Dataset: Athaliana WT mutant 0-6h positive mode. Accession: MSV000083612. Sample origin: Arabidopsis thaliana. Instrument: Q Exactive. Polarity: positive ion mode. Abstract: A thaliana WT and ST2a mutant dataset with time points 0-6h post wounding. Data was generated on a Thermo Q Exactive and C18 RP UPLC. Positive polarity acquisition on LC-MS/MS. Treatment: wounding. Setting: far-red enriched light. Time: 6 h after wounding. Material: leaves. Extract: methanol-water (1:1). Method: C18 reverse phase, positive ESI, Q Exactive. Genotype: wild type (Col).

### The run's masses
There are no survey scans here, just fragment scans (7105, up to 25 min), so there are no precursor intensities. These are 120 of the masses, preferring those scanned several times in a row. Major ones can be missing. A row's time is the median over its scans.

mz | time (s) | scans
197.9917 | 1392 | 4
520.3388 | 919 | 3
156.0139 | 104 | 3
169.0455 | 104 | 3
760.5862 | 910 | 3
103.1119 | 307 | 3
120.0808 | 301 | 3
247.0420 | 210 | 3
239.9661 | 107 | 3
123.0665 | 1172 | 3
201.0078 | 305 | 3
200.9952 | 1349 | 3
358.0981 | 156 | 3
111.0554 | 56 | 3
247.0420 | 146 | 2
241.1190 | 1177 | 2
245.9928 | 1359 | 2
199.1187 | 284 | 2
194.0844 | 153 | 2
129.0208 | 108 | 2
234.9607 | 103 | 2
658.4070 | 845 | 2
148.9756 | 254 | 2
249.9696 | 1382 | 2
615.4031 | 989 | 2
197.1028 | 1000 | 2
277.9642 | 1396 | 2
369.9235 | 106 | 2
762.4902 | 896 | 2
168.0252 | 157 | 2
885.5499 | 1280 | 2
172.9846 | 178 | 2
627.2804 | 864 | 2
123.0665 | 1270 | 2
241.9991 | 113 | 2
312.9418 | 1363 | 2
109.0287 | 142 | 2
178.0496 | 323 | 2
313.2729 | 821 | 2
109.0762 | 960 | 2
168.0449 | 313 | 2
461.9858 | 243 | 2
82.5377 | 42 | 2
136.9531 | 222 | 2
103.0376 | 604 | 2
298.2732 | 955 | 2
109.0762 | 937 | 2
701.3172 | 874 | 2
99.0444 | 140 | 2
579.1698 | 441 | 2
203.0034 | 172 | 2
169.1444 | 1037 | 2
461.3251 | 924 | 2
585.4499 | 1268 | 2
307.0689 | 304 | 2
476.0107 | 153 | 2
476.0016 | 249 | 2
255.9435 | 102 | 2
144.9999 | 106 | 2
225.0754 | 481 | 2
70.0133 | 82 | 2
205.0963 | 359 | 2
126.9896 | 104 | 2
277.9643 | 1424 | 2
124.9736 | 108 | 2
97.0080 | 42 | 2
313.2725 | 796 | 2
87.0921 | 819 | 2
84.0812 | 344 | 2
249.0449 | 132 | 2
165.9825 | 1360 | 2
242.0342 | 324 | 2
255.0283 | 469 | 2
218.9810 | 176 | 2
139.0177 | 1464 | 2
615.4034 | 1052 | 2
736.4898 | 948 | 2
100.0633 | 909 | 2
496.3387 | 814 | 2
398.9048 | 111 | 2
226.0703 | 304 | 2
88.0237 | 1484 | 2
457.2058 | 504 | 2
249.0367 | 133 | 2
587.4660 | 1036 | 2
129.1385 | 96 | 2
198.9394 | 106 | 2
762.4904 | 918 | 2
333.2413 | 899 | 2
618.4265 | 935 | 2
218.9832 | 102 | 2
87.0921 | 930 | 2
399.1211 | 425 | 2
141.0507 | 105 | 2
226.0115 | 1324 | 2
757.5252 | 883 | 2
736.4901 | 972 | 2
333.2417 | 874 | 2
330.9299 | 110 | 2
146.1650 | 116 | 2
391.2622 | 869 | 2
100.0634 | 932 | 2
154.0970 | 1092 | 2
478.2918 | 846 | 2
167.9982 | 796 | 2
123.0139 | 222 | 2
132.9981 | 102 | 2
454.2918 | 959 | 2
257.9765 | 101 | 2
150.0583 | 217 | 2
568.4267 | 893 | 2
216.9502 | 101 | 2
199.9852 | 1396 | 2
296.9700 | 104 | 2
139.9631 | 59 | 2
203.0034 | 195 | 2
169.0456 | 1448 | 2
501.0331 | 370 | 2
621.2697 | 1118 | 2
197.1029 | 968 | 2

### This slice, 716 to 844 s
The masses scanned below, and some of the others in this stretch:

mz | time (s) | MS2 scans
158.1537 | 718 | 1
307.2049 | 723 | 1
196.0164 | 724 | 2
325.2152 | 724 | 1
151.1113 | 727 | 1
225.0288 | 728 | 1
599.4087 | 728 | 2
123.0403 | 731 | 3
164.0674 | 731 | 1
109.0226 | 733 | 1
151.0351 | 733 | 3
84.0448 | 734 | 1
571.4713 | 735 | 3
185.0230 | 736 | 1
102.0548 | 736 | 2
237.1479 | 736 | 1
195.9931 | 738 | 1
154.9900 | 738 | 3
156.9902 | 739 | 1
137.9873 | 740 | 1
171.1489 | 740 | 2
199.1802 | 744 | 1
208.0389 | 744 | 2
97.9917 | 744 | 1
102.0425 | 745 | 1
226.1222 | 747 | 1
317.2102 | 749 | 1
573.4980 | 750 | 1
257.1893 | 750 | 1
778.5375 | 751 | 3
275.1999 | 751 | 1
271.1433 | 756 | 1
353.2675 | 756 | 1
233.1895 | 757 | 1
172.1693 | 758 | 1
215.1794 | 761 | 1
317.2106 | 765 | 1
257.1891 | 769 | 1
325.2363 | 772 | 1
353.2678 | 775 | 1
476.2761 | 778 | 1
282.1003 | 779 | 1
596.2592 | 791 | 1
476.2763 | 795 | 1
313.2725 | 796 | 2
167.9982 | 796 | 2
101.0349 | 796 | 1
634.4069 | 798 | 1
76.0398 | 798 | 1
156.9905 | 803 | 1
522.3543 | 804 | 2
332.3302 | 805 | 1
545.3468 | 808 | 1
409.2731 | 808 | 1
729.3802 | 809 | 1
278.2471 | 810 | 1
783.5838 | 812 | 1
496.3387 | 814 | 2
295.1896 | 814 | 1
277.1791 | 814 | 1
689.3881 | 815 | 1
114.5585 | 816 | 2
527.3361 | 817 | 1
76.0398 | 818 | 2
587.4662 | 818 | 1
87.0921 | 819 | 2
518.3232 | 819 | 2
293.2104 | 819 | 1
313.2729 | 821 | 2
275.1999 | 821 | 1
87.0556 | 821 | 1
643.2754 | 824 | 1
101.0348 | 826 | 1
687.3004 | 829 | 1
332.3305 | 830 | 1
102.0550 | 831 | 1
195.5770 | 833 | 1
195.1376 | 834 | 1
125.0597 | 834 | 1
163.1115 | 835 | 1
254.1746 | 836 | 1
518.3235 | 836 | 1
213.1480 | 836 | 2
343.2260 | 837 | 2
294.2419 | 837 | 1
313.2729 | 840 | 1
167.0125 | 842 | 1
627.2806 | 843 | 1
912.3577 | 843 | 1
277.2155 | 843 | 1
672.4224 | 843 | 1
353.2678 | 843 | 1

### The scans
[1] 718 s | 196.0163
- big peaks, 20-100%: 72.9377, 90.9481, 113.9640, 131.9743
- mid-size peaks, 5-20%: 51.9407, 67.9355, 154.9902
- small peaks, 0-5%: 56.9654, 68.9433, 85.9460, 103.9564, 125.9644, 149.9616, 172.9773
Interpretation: Likely inorganic or metal-containing ion. (p = 0.80)

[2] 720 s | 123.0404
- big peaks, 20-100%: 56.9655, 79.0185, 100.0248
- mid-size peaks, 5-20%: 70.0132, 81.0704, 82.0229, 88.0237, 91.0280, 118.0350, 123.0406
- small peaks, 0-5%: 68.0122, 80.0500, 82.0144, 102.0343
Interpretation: Unknown.

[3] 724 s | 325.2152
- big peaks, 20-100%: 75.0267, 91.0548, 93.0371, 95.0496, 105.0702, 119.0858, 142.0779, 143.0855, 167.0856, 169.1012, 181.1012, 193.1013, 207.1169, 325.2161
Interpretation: Ion formula C22H29O2+; adduct and structure open. (p = 0.90).
Fragment ions:
  91.0548 C7H7+
  95.0496 C6H7O+
  105.0702 C8H9+
  119.0858 C9H11+
  142.0779 C11H10+•
  143.0855 C11H11+
  167.0856 C13H11+
  169.1012 C13H13+
  181.1012 C14H13+
  193.1013 C15H13+
  207.1169 C16H15+
  325.2161 precursor
Ranked candidates for C22H32O4 [M+H-2H2O]+:
  Iloprost, CC#CCC(C)C(O)C=CC1C(O)CC2CC(=CCCCC(=O)O)CC21, p=18%
  not listed, p=82%

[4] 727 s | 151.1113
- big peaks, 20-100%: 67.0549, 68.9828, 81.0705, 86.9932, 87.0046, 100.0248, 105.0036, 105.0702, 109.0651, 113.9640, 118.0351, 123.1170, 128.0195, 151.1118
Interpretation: Ion formula C10H15O+; adduct and structure open. Much of the strong signal is not assigned to this ion.

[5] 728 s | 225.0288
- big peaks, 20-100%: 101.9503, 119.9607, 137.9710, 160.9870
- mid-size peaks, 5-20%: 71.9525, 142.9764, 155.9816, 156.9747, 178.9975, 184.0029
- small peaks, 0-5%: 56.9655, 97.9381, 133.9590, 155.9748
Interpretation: Likely inorganic or metal-containing ion. (p = 0.80)

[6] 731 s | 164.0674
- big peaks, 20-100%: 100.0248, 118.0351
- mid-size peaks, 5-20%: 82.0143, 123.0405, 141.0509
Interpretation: Likely magnesium adduct ion: MgC6H10N3O+. (p = 0.56)

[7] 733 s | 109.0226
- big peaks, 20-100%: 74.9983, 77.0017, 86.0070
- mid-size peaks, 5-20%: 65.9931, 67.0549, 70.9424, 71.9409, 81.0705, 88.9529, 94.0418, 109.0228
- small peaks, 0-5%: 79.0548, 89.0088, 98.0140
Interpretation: Unassigned.

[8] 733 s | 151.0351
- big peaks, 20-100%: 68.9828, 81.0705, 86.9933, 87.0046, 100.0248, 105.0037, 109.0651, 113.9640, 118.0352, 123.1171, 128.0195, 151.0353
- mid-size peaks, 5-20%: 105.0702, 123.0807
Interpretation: Not annotated.

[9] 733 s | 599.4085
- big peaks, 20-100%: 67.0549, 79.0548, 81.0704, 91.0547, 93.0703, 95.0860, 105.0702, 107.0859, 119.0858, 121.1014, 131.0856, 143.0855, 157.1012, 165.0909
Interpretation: Best ion formula, uncertain: C40H55O4+. (p = 0.56).
Fragment ions:
  67.0549 C5H7+
  79.0548 C6H7+
  81.0704 C6H9+
  91.0547 C7H7+
  93.0703 C7H9+
  95.0860 C7H11+
  105.0702 C8H9+
  107.0859 C8H11+
  119.0858 C9H11+
  121.1014 C9H13+
  131.0856 C10H11+
  143.0855 C11H11+
  157.1012 C12H13+
  165.0909 C10H13O2+

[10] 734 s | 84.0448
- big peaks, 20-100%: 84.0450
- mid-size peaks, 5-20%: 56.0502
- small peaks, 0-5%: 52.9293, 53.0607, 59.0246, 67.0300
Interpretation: Precursor loses CO to 56.0502. By mass alone: 56.0502 C3H6N+.

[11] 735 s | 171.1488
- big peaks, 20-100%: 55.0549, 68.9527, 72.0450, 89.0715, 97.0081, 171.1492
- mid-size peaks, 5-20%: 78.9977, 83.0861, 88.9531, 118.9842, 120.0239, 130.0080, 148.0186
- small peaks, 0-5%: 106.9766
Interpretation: [M+H]+ of C9H18N2O; best candidate, uncertain: 3-Cyclohexyl-1,1-dimethylurea, CN(C)C(=O)NC1CCCCC1. (p = 0.51).
Fragment ions:
  55.0549 C4H7+
  72.0450 C3H6NO+ (loss of C6H13N)
  83.0861 C6H11+ (loss of C3H8N2O)
  89.0715 C3H9N2O+ (loss of C6H10)
  171.1492 precursor
Ranked candidates for C9H18N2O [M+H]+:
  3-Cyclohexyl-1,1-dimethylurea, CN(C)C(=O)NC1CCCCC1, p=51%
  not listed, p=49%

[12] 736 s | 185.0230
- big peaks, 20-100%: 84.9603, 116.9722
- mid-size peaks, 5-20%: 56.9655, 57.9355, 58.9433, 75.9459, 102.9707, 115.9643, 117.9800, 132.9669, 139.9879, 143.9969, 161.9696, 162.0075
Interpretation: Likely inorganic or metal-containing ion. (p = 0.80)

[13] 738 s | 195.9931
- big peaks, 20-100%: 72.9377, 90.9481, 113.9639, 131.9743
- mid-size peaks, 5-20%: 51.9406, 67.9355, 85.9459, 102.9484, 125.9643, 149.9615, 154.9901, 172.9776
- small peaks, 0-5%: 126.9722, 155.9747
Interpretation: Likely inorganic or metal-containing ion. (p = 0.80)

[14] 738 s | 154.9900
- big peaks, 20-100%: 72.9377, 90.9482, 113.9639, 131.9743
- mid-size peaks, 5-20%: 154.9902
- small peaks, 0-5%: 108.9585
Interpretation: Likely inorganic or metal-containing ion. (p = 0.80)

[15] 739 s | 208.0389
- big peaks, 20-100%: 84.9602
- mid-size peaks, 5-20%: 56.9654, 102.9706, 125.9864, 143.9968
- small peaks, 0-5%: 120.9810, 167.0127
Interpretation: Likely inorganic or metal-containing ion. (p = 0.80)

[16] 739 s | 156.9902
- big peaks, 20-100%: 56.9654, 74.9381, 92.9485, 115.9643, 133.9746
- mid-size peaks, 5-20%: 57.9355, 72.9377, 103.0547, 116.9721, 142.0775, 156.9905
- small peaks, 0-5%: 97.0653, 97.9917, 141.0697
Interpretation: Likely inorganic or metal-containing ion. (p = 0.80)

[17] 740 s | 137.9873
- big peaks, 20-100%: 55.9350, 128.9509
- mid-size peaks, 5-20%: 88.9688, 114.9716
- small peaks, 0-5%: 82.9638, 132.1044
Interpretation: Likely inorganic or metal-containing ion. (p = 0.80)

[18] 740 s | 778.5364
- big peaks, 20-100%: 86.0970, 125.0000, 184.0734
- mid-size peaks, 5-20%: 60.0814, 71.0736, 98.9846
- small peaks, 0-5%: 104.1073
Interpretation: Best ion formula, uncertain: C42H78NNaO8P+. Another ion of the same compound would help confirm this. (p = 0.80).
Fragment ions:
  60.0814 C3H10N+
  86.0970 C5H12N+

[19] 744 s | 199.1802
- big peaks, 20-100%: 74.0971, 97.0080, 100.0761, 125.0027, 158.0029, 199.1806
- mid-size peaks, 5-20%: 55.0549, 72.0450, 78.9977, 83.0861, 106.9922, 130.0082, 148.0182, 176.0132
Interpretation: Ion C11H23N2O+, likely [M+H]+ of C11H22N2O; structure open. (p = 0.77). Likely class: Organic carbonic acids and derivatives.
Fragment ions:
  55.0549 C4H7+
  72.0450 C3H6NO+
  74.0971 C4H12N+
  83.0861 C6H11+
  100.0761 C5H10NO+ (loss of C6H13N)
  199.1806 precursor
Ranked candidates for C11H22N2O [M+H]+:
  3-cyclohexyl-1,1-diethylurea, CCN(CC)C(=O)NC1CCCCC1, p=52%
  not listed, p=48%

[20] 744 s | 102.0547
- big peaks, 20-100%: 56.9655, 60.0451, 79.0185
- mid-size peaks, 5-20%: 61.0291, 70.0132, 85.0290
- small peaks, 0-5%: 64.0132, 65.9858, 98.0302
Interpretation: Ion formula C4H8NO2+; adduct and structure open. Much of the strong signal is not assigned to this ion.

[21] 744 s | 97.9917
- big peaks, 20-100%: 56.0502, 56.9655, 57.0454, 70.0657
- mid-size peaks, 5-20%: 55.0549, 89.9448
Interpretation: No confident match or formula.

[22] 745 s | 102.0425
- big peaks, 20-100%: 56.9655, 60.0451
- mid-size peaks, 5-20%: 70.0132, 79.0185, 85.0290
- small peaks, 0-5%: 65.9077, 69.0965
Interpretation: By mass alone: 60.0451 C2H6NO+.

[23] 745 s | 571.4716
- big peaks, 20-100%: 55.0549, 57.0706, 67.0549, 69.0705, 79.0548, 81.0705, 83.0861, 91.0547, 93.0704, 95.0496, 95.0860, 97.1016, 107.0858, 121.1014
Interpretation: Best ion formula, uncertain: C37H63O4+. (p = 0.73).
Fragment ions:
  55.0549 C4H7+
  57.0706 C4H9+
  67.0549 C5H7+
  69.0705 C5H9+
  79.0548 C6H7+
  81.0705 C6H9+
  83.0861 C6H11+
  91.0547 C7H7+
  93.0704 C7H9+
  95.0496 C6H7O+
  95.0860 C7H11+
  97.1016 C7H13+
  107.0858 C8H11+
  121.1014 C9H13+

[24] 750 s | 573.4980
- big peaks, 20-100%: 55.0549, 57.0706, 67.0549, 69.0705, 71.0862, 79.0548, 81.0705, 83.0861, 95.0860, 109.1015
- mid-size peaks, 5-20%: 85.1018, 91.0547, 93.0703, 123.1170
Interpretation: By mass alone: 123.1170 C9H15+, 109.1015 C8H13+, 95.0860 C7H11+, 93.0703 C7H9+, 91.0547 C7H7+, 85.1018 C6H13+, 83.0861 C6H11+, 81.0705 C6H9+, 79.0548 C6H7+, 71.0862 C5H11+, 69.0705 C5H9+, 67.0549 C5H7+, 57.0706 C4H9+, 55.0549 C4H7+. Possible markers: 91.0547 (benzyl or tropylium).

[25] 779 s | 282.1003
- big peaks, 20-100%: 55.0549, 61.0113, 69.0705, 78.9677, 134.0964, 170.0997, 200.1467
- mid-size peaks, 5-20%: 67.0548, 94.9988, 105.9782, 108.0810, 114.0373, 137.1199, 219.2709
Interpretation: By mass alone: 134.0964 C9H12N+, 108.0810 C7H10N+, 69.0705 C5H9+, 67.0548 C5H7+, 55.0549 C4H7+. Formula candidates: C10H20NO6S+, score 0.32.

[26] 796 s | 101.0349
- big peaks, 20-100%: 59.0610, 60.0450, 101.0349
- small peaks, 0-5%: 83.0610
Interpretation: Best ion formula, uncertain: C3H5N2O2+. Much of the strong signal is not assigned to this ion.

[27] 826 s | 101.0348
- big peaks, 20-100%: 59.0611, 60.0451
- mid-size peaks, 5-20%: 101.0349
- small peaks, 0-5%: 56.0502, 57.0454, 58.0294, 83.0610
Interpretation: Best ion formula, uncertain: C3H5N2O2+. Much of the strong signal is not assigned to this ion.

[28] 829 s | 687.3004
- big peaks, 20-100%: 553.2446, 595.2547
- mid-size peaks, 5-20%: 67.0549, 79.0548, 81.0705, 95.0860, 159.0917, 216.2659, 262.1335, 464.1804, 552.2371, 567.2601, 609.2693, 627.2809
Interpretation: Ion C37H43N4O9+, likely [M+H]+ of C37H42N4O9; structure open. (p = 0.77). Likely class: Tetrapyrroles and derivatives.
Fragment ions:
  67.0549 C5H7+
  79.0548 C6H7+
  81.0705 C6H9+
  95.0860 C7H11+
  159.0917 C10H11N2+

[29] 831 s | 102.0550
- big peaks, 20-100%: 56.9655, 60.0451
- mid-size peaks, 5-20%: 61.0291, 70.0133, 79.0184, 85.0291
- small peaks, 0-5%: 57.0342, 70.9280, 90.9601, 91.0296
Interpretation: Ion formula C4H8NO2+; adduct and structure open. (p = 0.99). Likely class: Carboxylic acids and derivatives.
Fragment ions:
  60.0451 C2H6NO+ (loss of C2H2O)
  61.0291 C2H5O2+ (loss of C2H3N)
  85.0291 C4H5O2+ (loss of NH3)

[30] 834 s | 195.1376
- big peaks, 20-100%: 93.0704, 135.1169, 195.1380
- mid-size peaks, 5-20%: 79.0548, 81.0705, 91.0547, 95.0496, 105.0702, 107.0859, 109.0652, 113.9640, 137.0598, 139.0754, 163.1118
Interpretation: Ion formula C12H19O2+; adduct and structure open. (p = 1.00).
Fragment ions:
  79.0548 C6H7+
  81.0705 C6H9+
  91.0547 C7H7+
  93.0704 C7H9+
  95.0496 C6H7O+
  105.0702 C8H9+ (loss of C4H10O2)
  107.0859 C8H11+ (loss of C4H8O2)
  109.0652 C7H9O+ (loss of C5H10O)
  135.1169 C10H15+ (loss of C2H4O2)
  137.0598 C8H9O2+ (loss of C4H10)
  139.0754 C8H11O2+ (loss of C4H8)
  163.1118 C11H15O+ (loss of CH4O)
  195.1380 precursor

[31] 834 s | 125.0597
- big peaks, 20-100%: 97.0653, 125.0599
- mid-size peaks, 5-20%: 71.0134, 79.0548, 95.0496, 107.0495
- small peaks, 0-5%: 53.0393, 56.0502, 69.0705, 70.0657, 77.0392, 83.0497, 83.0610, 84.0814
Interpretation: Ion formula C7H9O2+; adduct and structure open. (p = 1.00).
Fragment ions:
  69.0705 C5H9+ (loss of C2O2)
  71.0134 C3H3O2+ (loss of C4H6)
  77.0392 C6H5+ (loss of CH4O2)
  79.0548 C6H7+ (loss of CH2O2)
  95.0496 C6H7O+ (loss of CH2O)
  97.0653 C6H9O+ (loss of CO)
  107.0495 C7H7O+ (loss of H2O)
  125.0599 precursor

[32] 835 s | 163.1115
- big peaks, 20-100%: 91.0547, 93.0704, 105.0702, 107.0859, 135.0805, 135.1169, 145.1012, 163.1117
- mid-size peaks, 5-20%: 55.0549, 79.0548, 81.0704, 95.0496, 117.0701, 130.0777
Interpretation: Ion formula C11H15O+; adduct and structure open. (p = 1.00).
Fragment ions:
  55.0549 C4H7+
  79.0548 C6H7+ (loss of C5H8O)
  81.0704 C6H9+ (loss of C5H6O)
  91.0547 C7H7+ (loss of C4H8O)
  93.0704 C7H9+ (loss of C4H6O)
  95.0496 C6H7O+ (loss of C5H8)
  105.0702 C8H9+ (loss of C3H6O)
  107.0859 C8H11+ (loss of C3H4O)
  117.0701 C9H9+ (loss of C2H6O)
  130.0777 C10H10+•
  135.0805 C9H11O+ (loss of C2H4)
  135.1169 C10H15+ (loss of CO)
  145.1012 C11H13+ (loss of H2O)
  163.1117 precursor

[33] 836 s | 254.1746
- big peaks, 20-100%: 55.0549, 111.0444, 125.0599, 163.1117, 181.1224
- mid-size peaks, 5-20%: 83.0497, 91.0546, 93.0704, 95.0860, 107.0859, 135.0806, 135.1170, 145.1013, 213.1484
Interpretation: Ion formula C14H24NO3+; adduct and structure open. Another ion of the same compound would help confirm this. (p = 0.98).
Fragment ions:
  55.0549 C4H7+
  83.0497 C5H7O+
  91.0546 C7H7+
  93.0704 C7H9+
  95.0860 C7H11+
  107.0859 C8H11+
  111.0444 C6H7O2+
  125.0599 C7H9O2+
  135.0806 C9H11O+
  135.1170 C10H15+
  145.1013 C11H13+
  163.1117 C11H15O+ (loss of C3H9NO2)
  181.1224 C11H17O2+ (loss of C3H7NO)
  213.1484 C12H21O3+ (loss of C2H3N)

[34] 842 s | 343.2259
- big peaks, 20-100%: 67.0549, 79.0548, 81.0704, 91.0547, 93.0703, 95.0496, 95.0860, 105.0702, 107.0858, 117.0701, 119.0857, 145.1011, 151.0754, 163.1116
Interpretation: Ion formula C22H31O3+; adduct and structure open. (p = 1.00).
Fragment ions:
  67.0549 C5H7+
  79.0548 C6H7+
  81.0704 C6H9+
  91.0547 C7H7+
  93.0703 C7H9+
  95.0496 C6H7O+
  95.0860 C7H11+
  105.0702 C8H9+
  107.0858 C8H11+
  117.0701 C9H9+
  119.0857 C9H11+
  145.1011 C11H13+
  151.0754 C9H11O2+
  163.1116 C11H15O+

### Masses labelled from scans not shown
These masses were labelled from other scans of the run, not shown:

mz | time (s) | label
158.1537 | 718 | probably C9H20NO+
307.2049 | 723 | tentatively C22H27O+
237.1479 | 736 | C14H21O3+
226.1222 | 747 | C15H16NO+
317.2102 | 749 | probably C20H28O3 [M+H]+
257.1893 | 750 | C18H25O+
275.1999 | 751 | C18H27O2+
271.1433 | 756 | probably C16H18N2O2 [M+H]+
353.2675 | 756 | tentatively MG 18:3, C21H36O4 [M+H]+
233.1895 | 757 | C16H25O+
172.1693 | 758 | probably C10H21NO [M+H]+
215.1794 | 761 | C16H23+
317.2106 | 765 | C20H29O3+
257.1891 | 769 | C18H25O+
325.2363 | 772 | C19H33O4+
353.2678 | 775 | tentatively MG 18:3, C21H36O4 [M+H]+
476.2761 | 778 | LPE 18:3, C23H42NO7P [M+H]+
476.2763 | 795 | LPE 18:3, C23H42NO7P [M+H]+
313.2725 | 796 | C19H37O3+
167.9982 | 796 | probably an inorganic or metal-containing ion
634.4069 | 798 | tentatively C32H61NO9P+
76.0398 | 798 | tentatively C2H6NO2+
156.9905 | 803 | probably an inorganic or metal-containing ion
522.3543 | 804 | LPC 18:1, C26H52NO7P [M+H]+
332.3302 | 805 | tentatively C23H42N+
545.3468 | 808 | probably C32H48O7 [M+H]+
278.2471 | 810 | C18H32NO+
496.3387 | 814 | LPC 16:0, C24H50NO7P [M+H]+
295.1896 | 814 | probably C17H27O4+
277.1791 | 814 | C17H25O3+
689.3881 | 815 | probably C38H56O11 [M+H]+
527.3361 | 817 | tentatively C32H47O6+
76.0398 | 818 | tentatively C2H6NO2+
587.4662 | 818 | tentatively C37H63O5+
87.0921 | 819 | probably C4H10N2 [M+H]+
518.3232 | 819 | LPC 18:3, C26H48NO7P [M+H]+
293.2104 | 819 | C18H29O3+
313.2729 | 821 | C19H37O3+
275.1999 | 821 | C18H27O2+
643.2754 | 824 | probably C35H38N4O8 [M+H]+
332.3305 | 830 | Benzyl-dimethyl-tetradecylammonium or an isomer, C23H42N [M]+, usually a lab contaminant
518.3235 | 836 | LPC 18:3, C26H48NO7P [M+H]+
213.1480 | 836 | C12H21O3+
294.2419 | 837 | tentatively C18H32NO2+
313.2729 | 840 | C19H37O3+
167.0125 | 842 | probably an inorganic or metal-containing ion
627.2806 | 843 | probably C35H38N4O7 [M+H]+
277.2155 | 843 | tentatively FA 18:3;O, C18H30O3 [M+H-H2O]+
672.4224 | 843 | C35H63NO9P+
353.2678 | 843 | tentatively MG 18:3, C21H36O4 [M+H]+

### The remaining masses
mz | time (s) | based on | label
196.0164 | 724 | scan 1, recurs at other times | probably an inorganic or metal-containing ion (perhaps background, or a peak's tail)
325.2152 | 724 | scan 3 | C22H29O2+
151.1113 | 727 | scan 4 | probably C10H15O+ (the spectrum may be mixed)
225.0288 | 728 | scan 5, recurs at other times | probably an inorganic or metal-containing ion (perhaps background, or a peak's tail)
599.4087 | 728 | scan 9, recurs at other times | tentatively C40H55O4+ (perhaps background, or a peak's tail)
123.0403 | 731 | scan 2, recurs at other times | not assigned (perhaps background, or a peak's tail)
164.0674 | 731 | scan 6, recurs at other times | probably a magnesium adduct ion (perhaps background, or a peak's tail)
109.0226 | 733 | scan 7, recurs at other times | not assigned (perhaps background, or a peak's tail)
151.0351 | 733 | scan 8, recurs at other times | not assigned (perhaps background, or a peak's tail)
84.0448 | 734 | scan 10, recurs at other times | not assigned (perhaps background, or a peak's tail)
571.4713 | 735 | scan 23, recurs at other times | tentatively C37H63O4+ (perhaps background, or a peak's tail)
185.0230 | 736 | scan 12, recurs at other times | probably an inorganic or metal-containing ion (perhaps background, or a peak's tail)
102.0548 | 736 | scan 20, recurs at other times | probably C4H8NO2+ (the spectrum may be mixed) (perhaps background, or a peak's tail)
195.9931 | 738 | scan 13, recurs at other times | probably an inorganic or metal-containing ion (perhaps background, or a peak's tail)
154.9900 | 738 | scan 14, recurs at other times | probably an inorganic or metal-containing ion (perhaps background, or a peak's tail)
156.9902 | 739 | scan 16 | probably an inorganic or metal-containing ion
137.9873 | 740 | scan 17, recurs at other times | probably an inorganic or metal-containing ion (perhaps background, or a peak's tail)
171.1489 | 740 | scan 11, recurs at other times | tentatively 3-Cyclohexyl-1,1-dimethylurea, C9H18N2O [M+H]+ (perhaps background, or a peak's tail)
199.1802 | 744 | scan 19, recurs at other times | probably C11H22N2O [M+H]+ (perhaps background, or a peak's tail)
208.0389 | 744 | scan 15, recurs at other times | probably an inorganic or metal-containing ion (perhaps background, or a peak's tail)
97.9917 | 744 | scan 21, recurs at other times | not assigned (perhaps background, or a peak's tail)
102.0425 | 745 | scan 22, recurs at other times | not assigned (perhaps background, or a peak's tail)
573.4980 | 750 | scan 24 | not assigned
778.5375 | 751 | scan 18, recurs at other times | tentatively C42H78NNaO8P+ (perhaps background, or a peak's tail)
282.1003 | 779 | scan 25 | not assigned
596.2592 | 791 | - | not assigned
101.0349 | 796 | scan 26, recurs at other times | tentatively C3H5N2O2+ (the spectrum may be mixed) (perhaps background, or a peak's tail)
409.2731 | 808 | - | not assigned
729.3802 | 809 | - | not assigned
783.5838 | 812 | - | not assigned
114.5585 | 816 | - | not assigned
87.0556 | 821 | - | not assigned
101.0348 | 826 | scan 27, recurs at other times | tentatively C3H5N2O2+ (the spectrum may be mixed) (perhaps background, or a peak's tail)
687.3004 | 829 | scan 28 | probably C37H42N4O9 [M+H]+
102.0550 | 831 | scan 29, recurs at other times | C4H8NO2+ (perhaps background, or a peak's tail)
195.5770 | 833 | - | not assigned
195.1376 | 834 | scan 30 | C12H19O2+
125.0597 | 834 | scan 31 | C7H9O2+
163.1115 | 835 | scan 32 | C11H15O+
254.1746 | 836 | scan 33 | probably C14H24NO3+
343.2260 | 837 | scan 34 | C22H31O3+
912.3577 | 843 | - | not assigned